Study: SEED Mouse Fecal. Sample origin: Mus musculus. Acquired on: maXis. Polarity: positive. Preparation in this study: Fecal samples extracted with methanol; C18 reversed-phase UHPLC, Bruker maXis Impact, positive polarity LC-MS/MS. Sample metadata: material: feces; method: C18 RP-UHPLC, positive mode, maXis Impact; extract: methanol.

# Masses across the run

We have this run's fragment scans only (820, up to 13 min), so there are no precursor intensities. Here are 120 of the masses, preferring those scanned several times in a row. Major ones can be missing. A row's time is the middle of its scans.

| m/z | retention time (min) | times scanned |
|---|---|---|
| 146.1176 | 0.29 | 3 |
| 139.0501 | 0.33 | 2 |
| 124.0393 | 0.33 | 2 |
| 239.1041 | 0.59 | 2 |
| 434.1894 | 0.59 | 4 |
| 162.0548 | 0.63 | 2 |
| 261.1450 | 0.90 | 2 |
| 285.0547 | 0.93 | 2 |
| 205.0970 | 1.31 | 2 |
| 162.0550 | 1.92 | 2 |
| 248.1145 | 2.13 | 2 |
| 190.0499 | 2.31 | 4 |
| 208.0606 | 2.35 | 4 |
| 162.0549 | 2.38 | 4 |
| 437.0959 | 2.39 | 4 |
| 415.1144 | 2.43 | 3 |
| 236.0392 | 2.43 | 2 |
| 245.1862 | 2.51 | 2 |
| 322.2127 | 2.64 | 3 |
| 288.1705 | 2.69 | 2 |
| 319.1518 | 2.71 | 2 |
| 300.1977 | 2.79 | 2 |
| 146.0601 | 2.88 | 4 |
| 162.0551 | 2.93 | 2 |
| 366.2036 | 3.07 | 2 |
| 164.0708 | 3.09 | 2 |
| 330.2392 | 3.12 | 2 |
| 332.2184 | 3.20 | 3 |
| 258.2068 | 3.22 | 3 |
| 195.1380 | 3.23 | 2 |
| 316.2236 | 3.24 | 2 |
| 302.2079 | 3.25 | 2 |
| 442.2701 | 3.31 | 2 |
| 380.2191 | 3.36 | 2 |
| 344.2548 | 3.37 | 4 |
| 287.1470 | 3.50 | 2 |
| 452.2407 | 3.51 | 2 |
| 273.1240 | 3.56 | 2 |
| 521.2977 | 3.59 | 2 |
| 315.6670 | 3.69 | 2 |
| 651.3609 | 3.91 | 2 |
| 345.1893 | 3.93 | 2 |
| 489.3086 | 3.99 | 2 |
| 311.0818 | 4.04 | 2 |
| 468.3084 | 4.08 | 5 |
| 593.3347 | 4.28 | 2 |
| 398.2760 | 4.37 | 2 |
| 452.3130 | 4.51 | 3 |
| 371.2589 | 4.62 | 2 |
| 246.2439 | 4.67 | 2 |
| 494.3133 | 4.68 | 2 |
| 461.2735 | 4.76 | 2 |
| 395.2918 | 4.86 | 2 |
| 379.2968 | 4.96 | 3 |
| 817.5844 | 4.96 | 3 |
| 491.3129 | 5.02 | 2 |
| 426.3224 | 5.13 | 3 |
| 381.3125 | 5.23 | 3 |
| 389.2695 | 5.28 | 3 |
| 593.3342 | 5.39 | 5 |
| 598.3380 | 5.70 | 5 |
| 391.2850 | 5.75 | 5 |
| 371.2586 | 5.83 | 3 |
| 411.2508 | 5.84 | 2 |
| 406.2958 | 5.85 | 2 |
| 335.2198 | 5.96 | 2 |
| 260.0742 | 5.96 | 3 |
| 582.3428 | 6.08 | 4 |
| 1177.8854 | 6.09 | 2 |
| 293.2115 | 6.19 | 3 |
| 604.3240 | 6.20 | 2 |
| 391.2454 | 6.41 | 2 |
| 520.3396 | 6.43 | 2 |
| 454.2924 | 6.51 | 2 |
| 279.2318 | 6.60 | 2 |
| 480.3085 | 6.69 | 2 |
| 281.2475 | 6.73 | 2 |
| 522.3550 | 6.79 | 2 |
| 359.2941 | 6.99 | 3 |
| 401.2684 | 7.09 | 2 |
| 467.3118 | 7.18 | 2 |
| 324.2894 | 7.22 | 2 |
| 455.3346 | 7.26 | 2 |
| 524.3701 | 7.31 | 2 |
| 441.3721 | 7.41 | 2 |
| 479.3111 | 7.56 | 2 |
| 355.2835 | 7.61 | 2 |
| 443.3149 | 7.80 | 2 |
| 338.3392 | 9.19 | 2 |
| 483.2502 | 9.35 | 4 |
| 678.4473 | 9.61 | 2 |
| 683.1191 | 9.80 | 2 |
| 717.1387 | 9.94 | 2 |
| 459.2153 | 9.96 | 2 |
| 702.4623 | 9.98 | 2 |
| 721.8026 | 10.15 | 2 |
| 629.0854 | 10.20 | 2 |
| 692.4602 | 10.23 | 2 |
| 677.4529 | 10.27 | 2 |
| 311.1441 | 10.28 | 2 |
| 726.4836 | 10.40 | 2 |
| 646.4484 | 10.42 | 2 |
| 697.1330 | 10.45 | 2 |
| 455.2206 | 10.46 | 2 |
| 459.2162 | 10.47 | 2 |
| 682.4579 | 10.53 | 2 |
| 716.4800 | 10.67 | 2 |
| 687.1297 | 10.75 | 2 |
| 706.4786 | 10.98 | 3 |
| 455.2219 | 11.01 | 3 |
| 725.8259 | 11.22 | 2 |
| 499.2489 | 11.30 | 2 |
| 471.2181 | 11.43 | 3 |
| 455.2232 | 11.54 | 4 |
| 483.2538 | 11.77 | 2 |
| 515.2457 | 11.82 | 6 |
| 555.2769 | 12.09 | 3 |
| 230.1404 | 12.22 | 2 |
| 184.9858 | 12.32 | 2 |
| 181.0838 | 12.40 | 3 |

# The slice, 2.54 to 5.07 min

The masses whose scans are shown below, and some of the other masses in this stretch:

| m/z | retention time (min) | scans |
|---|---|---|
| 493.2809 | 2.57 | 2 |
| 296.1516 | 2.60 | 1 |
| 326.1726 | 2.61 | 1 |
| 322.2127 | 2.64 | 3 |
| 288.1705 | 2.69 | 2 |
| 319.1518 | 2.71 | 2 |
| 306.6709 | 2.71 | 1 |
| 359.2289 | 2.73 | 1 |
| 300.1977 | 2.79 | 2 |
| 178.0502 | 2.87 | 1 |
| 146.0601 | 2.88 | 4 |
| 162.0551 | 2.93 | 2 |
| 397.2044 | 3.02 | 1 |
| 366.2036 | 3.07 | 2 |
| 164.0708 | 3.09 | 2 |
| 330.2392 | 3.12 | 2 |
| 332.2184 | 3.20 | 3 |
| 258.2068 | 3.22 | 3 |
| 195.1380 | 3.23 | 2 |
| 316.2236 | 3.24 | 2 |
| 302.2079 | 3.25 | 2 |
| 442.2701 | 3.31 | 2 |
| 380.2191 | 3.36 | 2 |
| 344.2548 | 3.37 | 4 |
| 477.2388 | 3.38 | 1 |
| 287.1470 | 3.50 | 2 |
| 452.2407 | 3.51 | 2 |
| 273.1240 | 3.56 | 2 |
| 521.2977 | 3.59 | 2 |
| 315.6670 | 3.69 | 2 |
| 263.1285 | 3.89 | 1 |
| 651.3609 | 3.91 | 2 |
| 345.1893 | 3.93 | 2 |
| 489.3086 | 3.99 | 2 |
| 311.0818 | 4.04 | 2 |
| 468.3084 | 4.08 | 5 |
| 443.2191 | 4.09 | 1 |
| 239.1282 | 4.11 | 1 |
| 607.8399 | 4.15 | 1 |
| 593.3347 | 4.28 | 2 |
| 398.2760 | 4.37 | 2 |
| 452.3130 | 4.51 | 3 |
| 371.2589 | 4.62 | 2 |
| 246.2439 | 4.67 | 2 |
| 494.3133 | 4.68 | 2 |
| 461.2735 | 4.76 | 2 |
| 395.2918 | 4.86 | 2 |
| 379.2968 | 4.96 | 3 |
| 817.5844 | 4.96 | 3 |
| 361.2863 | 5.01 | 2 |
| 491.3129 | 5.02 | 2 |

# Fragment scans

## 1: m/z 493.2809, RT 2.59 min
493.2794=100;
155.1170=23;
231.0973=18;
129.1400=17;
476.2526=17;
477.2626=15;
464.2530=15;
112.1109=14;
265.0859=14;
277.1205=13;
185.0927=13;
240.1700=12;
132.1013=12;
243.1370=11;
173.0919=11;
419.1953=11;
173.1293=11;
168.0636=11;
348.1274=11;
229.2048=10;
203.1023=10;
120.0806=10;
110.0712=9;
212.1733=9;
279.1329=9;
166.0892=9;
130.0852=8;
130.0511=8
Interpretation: Tentatively O=C1C2c3cc(ccc3OC2c2ccc(O)cc2)C2CC(O)=NCCCN1CCCCNCCCN2 or a related isomer (C28H36N4O4, [M+H]+). A better scan would help confirm this.
Ranked candidates for C28H36N4O4 [M+H]+:
- O=C1C2c3cc(ccc3OC2c2ccc(O)cc2)C2CC(O)=NCCCN1CCCCNCCCN2 0.38
- O=C1CC2NCCCNCCCCN(CCCN1)C(=O)C1c3c(cccc32)OC1c1ccc(O)cc1 0.11
- O=C1CC2NCCCNCCCCN(CCCN1)C(=O)C=Cc1ccc(O)c(c1)Oc1ccc2cc1 0.05
- not listed 0.46
Annotated peaks:
- 110.0712 C5H8N3+
- 120.0806 C8H10N+
- 132.1013 C6H14NO2+
- 155.1170 C8H15N2O+
- 168.0636 C6H8N4O2+•
- 173.0919 C7H13N2O3+
- 173.1293 C8H17N2O2+
- 185.0927 C8H13N2O3+
- 203.1023 C8H15N2O4+
- 240.1700 C12H22N3O2+
- 265.0859 C17H13O3+
- 277.1205 C17H15N3O+•
- 279.1329 C14H19N2O4+
- 419.1953 C25H27N2O4+ (loss of C3H10N2)
- 464.2530 C27H34N3O4+ (loss of CH3N)
- 476.2526 C28H34N3O4+ (loss of NH3)
- 477.2626 C28H35N3O4+•
- 493.2794 C28H37N4O4+ (precursor)

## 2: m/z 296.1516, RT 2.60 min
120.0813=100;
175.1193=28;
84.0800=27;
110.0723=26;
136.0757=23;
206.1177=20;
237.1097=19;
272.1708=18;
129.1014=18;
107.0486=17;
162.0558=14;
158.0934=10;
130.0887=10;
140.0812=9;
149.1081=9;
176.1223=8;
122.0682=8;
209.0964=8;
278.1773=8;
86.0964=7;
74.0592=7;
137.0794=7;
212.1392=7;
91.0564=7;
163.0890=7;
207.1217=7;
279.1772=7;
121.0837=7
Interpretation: Tentative composition C15H22NO5+. A better scan would help confirm this.
Annotated peaks:
- 74.0592 C3H8NO+
- 84.0800 C5H10N+
- 86.0964 C5H12N+
- 107.0486 C7H7O+
- 120.0813 C8H10N+
- 136.0757 C8H10NO+
- 162.0558 C9H8NO2+
- 206.1177 C12H16NO2+ (loss of C3H6O3)

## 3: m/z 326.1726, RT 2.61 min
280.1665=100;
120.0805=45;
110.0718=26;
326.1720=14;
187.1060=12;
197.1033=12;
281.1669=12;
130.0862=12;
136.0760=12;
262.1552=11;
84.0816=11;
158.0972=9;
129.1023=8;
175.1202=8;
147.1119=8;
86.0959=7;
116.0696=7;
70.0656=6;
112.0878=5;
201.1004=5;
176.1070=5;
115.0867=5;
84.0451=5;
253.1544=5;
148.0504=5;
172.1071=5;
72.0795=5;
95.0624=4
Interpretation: Tentative composition C15H24N3O5+. A better scan would help confirm this.
Annotated peaks:
- 70.0656 C4H8N+
- 84.0451 C4H6NO+
- 84.0816 C5H10N+
- 86.0959 C5H12N+
- 110.0718 C5H8N3+
- 112.0878 C5H10N3+
- 115.0867 C5H11N2O+
- 120.0805 C8H10N+
- 129.1023 C6H13N2O+
- 130.0862 C6H12NO2+
- 136.0760 C8H10NO+
- 147.1119 C6H15N2O2+
- 148.0504 C7H6N3O+
- 158.0972 C11H12N+
- 172.1071 C7H14N3O2+
- 176.1070 C11H14NO+
- 253.1544 C13H21N2O3+ (loss of C2H3NO2)
- 262.1552 C14H20N3O2+ (loss of CH2O2 + H2O)
- 280.1665 C14H22N3O3+ (loss of CH2O2)
- 326.1720 C15H24N3O5+ (precursor)

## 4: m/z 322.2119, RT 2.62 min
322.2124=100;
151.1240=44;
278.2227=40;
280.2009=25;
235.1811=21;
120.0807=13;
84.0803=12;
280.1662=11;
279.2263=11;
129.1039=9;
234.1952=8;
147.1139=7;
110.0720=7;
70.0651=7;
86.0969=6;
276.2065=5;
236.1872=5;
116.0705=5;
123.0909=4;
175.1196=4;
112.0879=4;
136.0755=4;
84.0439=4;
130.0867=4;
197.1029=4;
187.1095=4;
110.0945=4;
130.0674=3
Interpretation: Tentative composition C17H28N3O3+. A better scan would help confirm this.
Annotated peaks:
- 70.0651 C4H8N+
- 84.0439 C4H6NO+
- 84.0803 C5H10N+
- 86.0969 C5H12N+
- 110.0720 C5H8N3+
- 112.0879 C5H10N3+
- 116.0705 C5H10NO2+
- 120.0807 C8H10N+
- 123.0909 C7H11N2+
- 130.0867 C6H12NO2+
- 136.0755 C8H10NO+
- 147.1139 C6H15N2O2+
- 151.1240 C9H15N2+
- 234.1952 C14H24N3+ (loss of C3H4O3)
- 235.1811 C14H23N2O+ (loss of C3H5NO2)
- 276.2065 C16H26N3O+ (loss of CH2O2)
- 278.2227 C16H28N3O+ (loss of CO2)
- 280.1662 C14H22N3O3+ (loss of C3H6)
- 280.2009 C15H26N3O2+ (loss of C2H2O)
- 322.2124 C17H28N3O3+ (precursor)

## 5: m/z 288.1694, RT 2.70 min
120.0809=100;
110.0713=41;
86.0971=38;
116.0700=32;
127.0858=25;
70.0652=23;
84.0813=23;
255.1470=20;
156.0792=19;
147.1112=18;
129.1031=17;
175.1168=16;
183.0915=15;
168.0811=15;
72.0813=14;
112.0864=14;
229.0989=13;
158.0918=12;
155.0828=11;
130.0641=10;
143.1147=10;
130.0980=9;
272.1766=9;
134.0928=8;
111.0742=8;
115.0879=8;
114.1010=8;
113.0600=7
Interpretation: Low-mass fragments fit 129.1031 C6H13N2O+, 120.0809 C8H10N+, 116.0700 C5H10NO2+, 112.0864 C5H10N3+, 86.0971 C5H12N+, 84.0813 C5H10N+, 72.0813 C4H10N+, 70.0652 C4H8N+. Often a marker: 120.0809 (phenylalanine immonium), 86.0971 (leucine or isoleucine immonium), 84.0813 (lysine or pipecolate immonium); isomers are possible.

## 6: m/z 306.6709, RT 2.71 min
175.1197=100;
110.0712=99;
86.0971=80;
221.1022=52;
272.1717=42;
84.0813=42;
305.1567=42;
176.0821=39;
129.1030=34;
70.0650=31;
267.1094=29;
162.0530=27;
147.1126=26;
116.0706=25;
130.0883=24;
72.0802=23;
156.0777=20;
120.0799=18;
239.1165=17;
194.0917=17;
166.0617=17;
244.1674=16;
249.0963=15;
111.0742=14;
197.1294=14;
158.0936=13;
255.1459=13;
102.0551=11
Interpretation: Low-mass fragments fit 102.0551 C4H8NO2+, 86.0971 C5H12N+, 84.0813 C5H10N+, 72.0802 C4H10N+, 70.0650 C4H8N+. Often a marker: 86.0971 (leucine or isoleucine immonium), 84.0813 (lysine or pipecolate immonium), 70.0650 (proline immonium); isomers are possible.

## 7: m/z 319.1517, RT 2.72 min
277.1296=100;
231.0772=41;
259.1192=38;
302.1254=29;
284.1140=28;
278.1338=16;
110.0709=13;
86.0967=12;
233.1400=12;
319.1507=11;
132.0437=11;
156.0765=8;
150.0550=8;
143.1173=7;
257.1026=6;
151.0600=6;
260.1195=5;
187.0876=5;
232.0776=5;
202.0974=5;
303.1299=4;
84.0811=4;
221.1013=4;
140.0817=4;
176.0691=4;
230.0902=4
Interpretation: Tentative composition C14H19N6O3+.
Annotated peaks:
- 84.0811 C5H10N+
- 86.0967 C5H12N+
- 110.0709 C5H8N3+
- 132.0437 C8H6NO+
- 140.0817 C6H10N3O+
- 143.1173 C7H15N2O+
- 150.0550 C8H8NO2+
- 156.0765 C6H10N3O2+
- 187.0876 C11H11N2O+
- 202.0974 C11H12N3O+
- 231.0772 C12H11N2O3+ (loss of C2H8N4)
- 233.1400 C12H17N4O+ (loss of C2H2N2O2)
- 257.1026 C13H13N4O2+ (loss of CH6N2O)
- 259.1192 C13H15N4O2+ (loss of CH4N2O)
- 277.1296 C13H17N4O3+ (loss of CH2N2)
- 284.1140 C14H14N5O2+ (loss of H2O + NH3)
- 302.1254 C14H16N5O3+ (loss of NH3)
- 319.1507 C14H19N6O3+ (precursor)

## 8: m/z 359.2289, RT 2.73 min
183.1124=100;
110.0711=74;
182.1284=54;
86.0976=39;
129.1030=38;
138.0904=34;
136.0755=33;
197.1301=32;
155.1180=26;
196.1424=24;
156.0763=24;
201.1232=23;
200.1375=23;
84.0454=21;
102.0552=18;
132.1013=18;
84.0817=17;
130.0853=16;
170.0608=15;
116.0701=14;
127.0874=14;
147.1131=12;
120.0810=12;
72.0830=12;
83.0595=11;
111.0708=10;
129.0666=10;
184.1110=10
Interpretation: Tentatively Gln-Val-Leu, CC(C)CC(NC(=O)C(NC(=O)C(N)CCC(N)=O)C(C)C)C(=O)O or a related isomer (C16H30N4O5, [M+H]+).
Ranked candidates for C16H30N4O5 [M+H]+:
- Gln-Val-Leu, CC(C)CC(NC(=O)C(NC(=O)C(N)CCC(N)=O)C(C)C)C(=O)O 0.28
- Gln-Val-Ile, CCC(C)C(NC(=O)C(NC(=O)C(N)CCC(N)=O)C(C)C)C(=O)O 0.08
- not listed 0.64
Annotated peaks:
- 83.0595 C4H7N2+
- 84.0454 C4H6NO+
- 84.0817 C5H10N+
- 102.0552 C4H8NO2+
- 110.0711 C5H8N3+
- 116.0701 C5H10NO2+
- 120.0810 C8H10N+
- 127.0874 C6H11N2O+
- 129.0666 C5H9N2O2+
- 129.1030 C6H13N2O+
- 132.1013 C6H14NO2+
- 136.0755 C8H10NO+
- 138.0904 C6H10N4+•
- 147.1131 C6H15N2O2+
- 155.1180 C8H15N2O+
- 156.0763 C6H10N3O2+
- 170.0608 C11H8NO+
- 182.1284 C9H16N3O+
- 183.1124 C9H15N2O2+
- 201.1232 C9H17N2O3+

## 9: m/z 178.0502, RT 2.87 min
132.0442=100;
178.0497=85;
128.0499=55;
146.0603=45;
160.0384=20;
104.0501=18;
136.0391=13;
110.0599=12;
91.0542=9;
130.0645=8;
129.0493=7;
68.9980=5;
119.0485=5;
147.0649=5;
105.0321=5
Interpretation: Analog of (2-oxo-2,3-dihydro-1H-indol-3-yl)acetic acid (O=C(O)CC1C(=O)Nc2ccccc21); mass difference -14.0157, -CH2. Ion C9H8NO3+, neutral C9H7NO3. The link is tentative.
Annotated peaks:
- 91.0542 C7H7+ (loss of C2HNO3)
- 104.0501 C7H6N+ (loss of C2H2O3)
- 119.0485 C8H7O+ (loss of CHNO2)
- 132.0442 C8H6NO+ (loss of CH2O2)
- 160.0384 C9H6NO2+ (loss of H2O)
- 178.0497 C9H8NO3+ (precursor)

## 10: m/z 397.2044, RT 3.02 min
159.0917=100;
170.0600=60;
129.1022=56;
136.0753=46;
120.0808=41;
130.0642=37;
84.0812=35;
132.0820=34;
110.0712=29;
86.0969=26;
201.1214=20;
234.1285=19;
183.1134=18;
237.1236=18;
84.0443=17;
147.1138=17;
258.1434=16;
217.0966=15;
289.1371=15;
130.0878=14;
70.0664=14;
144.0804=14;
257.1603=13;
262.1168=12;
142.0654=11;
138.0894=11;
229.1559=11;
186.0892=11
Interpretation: Tentative composition C22H26FN4O2+.
Annotated peaks:
- 84.0443 C4H6NO+
- 84.0812 C5H10N+
- 86.0969 C5H12N+
- 110.0712 C5H8N3+
- 120.0808 C8H10N+
- 129.1022 C6H13N2O+
- 130.0642 C9H8N+
- 136.0753 C8H10NO+
- 138.0894 C6H10N4+•
- 144.0804 C10H10N+
- 147.1138 C6H15N2O2+
- 159.0917 C10H11N2+
- 170.0600 C11H8NO+
- 183.1134 C9H15N2O2+
- 186.0892 C10H10N4+•
- 217.0966 C12H13N2O2+
- 262.1168 C19H15F+•

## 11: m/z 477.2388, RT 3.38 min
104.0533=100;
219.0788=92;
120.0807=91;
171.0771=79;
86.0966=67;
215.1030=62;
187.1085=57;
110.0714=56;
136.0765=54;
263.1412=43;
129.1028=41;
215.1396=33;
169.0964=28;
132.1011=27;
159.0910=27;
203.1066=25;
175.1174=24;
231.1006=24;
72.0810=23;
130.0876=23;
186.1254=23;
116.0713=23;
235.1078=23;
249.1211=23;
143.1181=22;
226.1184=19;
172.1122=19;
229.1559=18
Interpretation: C20H37N4O7S+; most likely C20H36N4O7S as [M+H]+. No structure assigned.
Ranked candidates for C20H36N4O7S [M+H]+:
- CCC(C)C(NC(=O)C(CCSC)NC(=O)C(CC(=O)O)NC(=O)C(N)C(C)C)C(=O)O (in silico) 0.07
- CSCCC(NC(=O)C(CC(=O)O)NC(=O)C(N)C(C)C)C(=O)NC(CC(C)C)C(=O)O (in silico) 0.03
- not listed 0.90
Annotated peaks:
- 72.0810 C4H10N+
- 86.0966 C5H12N+
- 104.0533 C4H10NS+
- 110.0714 C5H8N3+
- 116.0713 C5H10NO2+
- 120.0807 C8H10N+
- 129.1028 C6H13N2O+
- 132.1011 C6H14NO2+
- 136.0765 C8H10NO+
- 143.1181 C7H15N2O+
- 159.0910 C10H11N2+
- 169.0964 C8H13N2O2+
- 171.0771 C7H11N2O3+
- 172.1122 C12H14N+
- 187.1085 C8H15N2O3+
- 203.1066 C13H15O2+
- 215.1030 C9H15N2O4+
- 215.1396 C10H19N2O3+
- 219.0788 C8H15N2O3S+
- 226.1184 C10H16N3O3+
- 229.1559 C11H21N2O3+
- 235.1078 C12H15N2O3+
- 263.1412 C11H23N2O3S+

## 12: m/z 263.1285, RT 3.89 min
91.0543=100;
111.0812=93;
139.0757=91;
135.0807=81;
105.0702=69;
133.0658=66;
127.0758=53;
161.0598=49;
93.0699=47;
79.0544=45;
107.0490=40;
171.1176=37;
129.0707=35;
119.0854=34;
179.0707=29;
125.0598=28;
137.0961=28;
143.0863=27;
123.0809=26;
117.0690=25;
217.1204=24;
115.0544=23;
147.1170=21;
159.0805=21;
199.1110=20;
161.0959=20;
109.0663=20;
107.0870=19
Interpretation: C15H19O4+; most likely C15H18O4 as [M+H]+. No structure assigned.
Annotated peaks:
- 79.0544 C6H7+
- 91.0543 C7H7+
- 93.0699 C7H9+
- 105.0702 C8H9+
- 107.0490 C7H7O+
- 111.0812 C7H11O+
- 115.0544 C9H7+
- 117.0690 C9H9+
- 119.0854 C9H11+
- 123.0809 C8H11O+
- 125.0598 C7H9O2+
- 127.0758 C7H11O2+
- 129.0707 C10H9+
- 133.0658 C9H9O+
- 135.0807 C9H11O+
- 137.0961 C9H13O+
- 139.0757 C8H11O2+
- 143.0863 C11H11+
- 147.1170 C11H15+
- 159.0805 C11H11O+
- 161.0598 C10H9O2+
- 161.0959 C11H13O+
- 171.1176 C13H15+ (loss of C2H4O4)
- 179.0707 C10H11O3+ (loss of C5H8O)
- 199.1110 C14H15O+ (loss of CH2O2 + H2O)

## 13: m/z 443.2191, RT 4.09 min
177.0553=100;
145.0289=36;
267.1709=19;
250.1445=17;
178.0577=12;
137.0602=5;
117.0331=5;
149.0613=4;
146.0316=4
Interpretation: Level 3: related to the [M+H]+ ion of Diferuloyl putrescine, COc1cc(C=CC(=O)NCCCCNC(=O)C=Cc2ccc(O)c(OC)c2)ccc1O, with +H2 (+2.0157 Da). Likely C24H30N2O6, observed as [M+H]+. Suggests two more hydrogens (a reduced form). The formula is firmer than the structure.
Annotated peaks:
- 117.0331 C8H5O+
- 145.0289 C9H5O2+
- 177.0553 C10H9O3+
- 250.1445 C14H20NO3+
- 267.1709 C14H23N2O3+

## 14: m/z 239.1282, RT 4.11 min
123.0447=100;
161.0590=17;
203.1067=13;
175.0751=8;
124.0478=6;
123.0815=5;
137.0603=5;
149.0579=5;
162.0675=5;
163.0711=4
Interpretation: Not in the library, but it fragments like 1-(3,5-dihydroxyphenyl)-12-hydroxytridecan-2-one (CC(O)CCCCCCCCCC(=O)Cc1cc(O)cc(O)c1) offset by -84.0939 = -C6H12. That gives C13H18O4 ([M+H]+). Treat the relationship as a lead only.
Annotated peaks:
- 123.0447 C7H7O2+
- 161.0590 C10H9O2+
- 175.0751 C11H11O2+
- 203.1067 C13H15O2+ (loss of 2 H2O)

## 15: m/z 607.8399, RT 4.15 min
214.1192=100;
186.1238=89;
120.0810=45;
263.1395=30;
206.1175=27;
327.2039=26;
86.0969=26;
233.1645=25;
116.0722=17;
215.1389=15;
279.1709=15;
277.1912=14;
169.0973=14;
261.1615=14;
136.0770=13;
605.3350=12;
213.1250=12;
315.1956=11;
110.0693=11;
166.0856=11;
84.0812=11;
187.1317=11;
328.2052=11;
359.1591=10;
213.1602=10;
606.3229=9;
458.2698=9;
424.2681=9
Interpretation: Low-mass fragments fit 120.0810 C8H10N+, 86.0969 C5H12N+, 84.0812 C5H10N+. Often a marker: 120.0810 (phenylalanine immonium), 86.0969 (leucine or isoleucine immonium); isomers are possible.

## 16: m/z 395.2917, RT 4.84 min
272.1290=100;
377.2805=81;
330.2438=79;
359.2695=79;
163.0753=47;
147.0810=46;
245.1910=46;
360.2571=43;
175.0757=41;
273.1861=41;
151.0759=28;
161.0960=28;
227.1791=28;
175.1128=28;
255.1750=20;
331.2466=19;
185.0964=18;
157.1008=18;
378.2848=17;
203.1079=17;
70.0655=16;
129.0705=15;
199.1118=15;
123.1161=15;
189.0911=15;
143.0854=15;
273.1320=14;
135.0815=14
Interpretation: C22H39N2O4+; most likely C22H38N2O4 as [M+H]+. No structure assigned. A better scan would help confirm this.
Annotated peaks:
- 70.0655 C4H8N+
- 123.1161 C9H15+
- 129.0705 C10H9+
- 135.0815 C9H11O+
- 143.0854 C11H11+
- 147.0810 C10H11O+
- 151.0759 C9H11O2+
- 157.1008 C12H13+
- 161.0960 C11H13O+
- 163.0753 C10H11O2+
- 175.0757 C11H11O2+
- 175.1128 C12H15O+
- 185.0964 C13H13O+
- 189.0911 C12H13O2+
- 199.1118 C14H15O+
- 203.1079 C13H15O2+
- 245.1910 C17H25O+
- 330.2438 C21H32NO2+
- 359.2695 C22H35N2O2+ (loss of 2 H2O)
- 377.2805 C22H37N2O3+ (loss of H2O)

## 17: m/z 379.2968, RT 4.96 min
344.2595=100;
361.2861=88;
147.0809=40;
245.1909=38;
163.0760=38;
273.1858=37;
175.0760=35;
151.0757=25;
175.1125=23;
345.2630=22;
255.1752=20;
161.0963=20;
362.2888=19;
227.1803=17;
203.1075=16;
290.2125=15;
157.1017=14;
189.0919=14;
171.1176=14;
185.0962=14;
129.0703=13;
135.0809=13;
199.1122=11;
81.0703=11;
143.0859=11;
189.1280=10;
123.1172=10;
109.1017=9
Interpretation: C22H39N2O3+; most likely C22H38N2O3 as [M+H]+. No structure assigned.
Annotated peaks:
- 81.0703 C6H9+
- 109.1017 C8H13+
- 123.1172 C9H15+
- 129.0703 C10H9+
- 135.0809 C9H11O+
- 143.0859 C11H11+
- 147.0809 C10H11O+
- 151.0757 C9H11O2+
- 157.1017 C12H13+
- 161.0963 C11H13O+
- 163.0760 C10H11O2+
- 171.1176 C13H15+
- 175.0760 C11H11O2+
- 175.1125 C12H15O+
- 185.0962 C13H13O+
- 189.0919 C12H13O2+
- 189.1280 C13H17O+
- 199.1122 C14H15O+
- 203.1075 C13H15O2+
- 245.1909 C17H25O+
- 290.2125 C18H28NO2+ (loss of C4H11NO)
- 344.2595 C22H34NO2+ (loss of H2O + NH3)
- 361.2861 C22H37N2O2+ (loss of H2O)

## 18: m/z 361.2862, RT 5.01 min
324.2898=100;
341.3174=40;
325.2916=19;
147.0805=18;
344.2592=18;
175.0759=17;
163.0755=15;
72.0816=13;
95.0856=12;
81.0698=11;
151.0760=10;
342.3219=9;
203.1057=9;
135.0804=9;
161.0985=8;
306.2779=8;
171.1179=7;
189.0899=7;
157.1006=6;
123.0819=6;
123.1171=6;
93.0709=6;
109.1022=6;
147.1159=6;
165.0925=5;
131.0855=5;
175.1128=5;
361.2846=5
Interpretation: Comes out with scan 17, and together they fit one molecule, C22H38N2O3, as [M+H]+ there and [M+H-H2O]+ here. That would make the ion C22H37N2O2+.

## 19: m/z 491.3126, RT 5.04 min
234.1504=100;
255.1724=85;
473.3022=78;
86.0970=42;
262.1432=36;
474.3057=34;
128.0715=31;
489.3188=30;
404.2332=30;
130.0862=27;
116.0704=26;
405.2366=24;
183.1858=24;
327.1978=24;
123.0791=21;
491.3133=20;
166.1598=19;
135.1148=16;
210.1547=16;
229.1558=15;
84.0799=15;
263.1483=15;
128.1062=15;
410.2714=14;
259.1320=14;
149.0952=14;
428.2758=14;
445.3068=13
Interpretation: Tentative composition C27H43N2O6+. A better scan would help confirm this.
Annotated peaks:
- 84.0799 C5H10N+
- 86.0970 C5H12N+
- 116.0704 C5H10NO2+
- 128.0715 C6H10NO2+
- 128.1062 C7H14NO+
- 130.0862 C6H12NO2+
- 149.0952 C10H13O+
- 166.1598 C11H20N+
- 183.1858 C11H23N2+
- 229.1558 C11H21N2O3+
- 234.1504 C14H20NO2+
- 259.1320 C16H19O3+
- 262.1432 C15H20NO3+
- 405.2366 C22H33N2O5+ (loss of C5H10O)
- 410.2714 C26H36NO3+
- 445.3068 C26H41N2O4+ (loss of CH2O2)
- 473.3022 C27H41N2O5+ (loss of H2O)
- 491.3133 C27H43N2O6+ (precursor)

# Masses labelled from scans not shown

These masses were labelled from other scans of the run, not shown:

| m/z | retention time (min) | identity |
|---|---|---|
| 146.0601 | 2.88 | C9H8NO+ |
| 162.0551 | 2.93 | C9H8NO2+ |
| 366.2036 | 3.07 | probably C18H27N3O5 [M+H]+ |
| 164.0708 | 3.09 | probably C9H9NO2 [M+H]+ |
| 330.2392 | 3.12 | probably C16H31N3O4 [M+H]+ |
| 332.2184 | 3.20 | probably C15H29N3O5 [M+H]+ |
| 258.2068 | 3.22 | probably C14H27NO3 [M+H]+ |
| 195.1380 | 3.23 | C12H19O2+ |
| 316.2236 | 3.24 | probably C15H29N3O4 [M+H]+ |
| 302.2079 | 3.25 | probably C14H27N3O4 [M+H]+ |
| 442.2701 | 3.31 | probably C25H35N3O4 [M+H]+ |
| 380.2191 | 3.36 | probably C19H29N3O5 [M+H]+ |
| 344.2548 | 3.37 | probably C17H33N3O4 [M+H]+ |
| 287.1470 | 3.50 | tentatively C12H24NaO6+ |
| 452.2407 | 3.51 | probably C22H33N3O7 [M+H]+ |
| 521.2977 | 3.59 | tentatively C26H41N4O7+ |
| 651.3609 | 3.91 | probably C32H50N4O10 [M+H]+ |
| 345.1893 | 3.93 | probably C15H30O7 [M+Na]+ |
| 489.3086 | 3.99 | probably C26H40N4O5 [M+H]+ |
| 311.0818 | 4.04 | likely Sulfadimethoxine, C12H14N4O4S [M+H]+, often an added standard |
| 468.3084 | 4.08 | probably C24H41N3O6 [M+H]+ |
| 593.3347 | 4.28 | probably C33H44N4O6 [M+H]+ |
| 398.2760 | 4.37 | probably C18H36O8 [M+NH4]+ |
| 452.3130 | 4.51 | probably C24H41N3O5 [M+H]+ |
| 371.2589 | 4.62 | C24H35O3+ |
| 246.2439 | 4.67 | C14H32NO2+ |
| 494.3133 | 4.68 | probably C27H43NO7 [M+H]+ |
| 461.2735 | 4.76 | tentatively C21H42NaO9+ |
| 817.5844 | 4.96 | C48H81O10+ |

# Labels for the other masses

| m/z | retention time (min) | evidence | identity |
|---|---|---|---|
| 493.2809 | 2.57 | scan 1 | tentatively O=C1C2c3cc(ccc3OC2c2ccc(O)cc2)C2CC(O)=NCCCN1CCCCNCCCN2 or an isomer, C28H36N4O4 [M+H]+ |
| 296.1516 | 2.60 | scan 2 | tentatively C15H22NO5+ |
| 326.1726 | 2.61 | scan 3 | tentatively C15H24N3O5+ |
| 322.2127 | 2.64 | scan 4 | tentatively C17H28N3O3+ |
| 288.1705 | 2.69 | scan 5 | unknown |
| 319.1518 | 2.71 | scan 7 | tentatively C14H19N6O3+ |
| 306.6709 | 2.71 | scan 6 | unknown |
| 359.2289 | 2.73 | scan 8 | tentatively Gln-Val-Leu or an isomer, C16H30N4O5 [M+H]+ |
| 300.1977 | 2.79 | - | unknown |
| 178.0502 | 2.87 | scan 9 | C9H8NO3+ |
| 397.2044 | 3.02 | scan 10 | tentatively C22H26FN4O2+ |
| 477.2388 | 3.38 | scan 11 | probably C20H36N4O7S [M+H]+ |
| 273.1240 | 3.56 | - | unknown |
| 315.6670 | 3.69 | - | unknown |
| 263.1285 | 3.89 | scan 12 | probably C15H18O4 [M+H]+ |
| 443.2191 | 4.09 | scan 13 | probably C24H30N2O6 [M+H]+ |
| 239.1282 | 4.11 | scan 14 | probably C13H18O4 [M+H]+ |
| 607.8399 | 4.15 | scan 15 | unknown |
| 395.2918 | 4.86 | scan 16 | probably C22H38N2O4 [M+H]+ |
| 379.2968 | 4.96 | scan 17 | probably C22H38N2O3 [M+H]+ |
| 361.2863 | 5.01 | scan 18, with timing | probably [M+H-H2O]+ of the molecule that gives 379.2968 (C22H38N2O3) |
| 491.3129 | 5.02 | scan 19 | tentatively C27H43N2O6+ |

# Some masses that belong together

- At 4.96 min, 2 masses probably come from one molecule, C22H38N2O3: 379.2968 [M+H]+ and 361.2863 [M+H-H2O]+.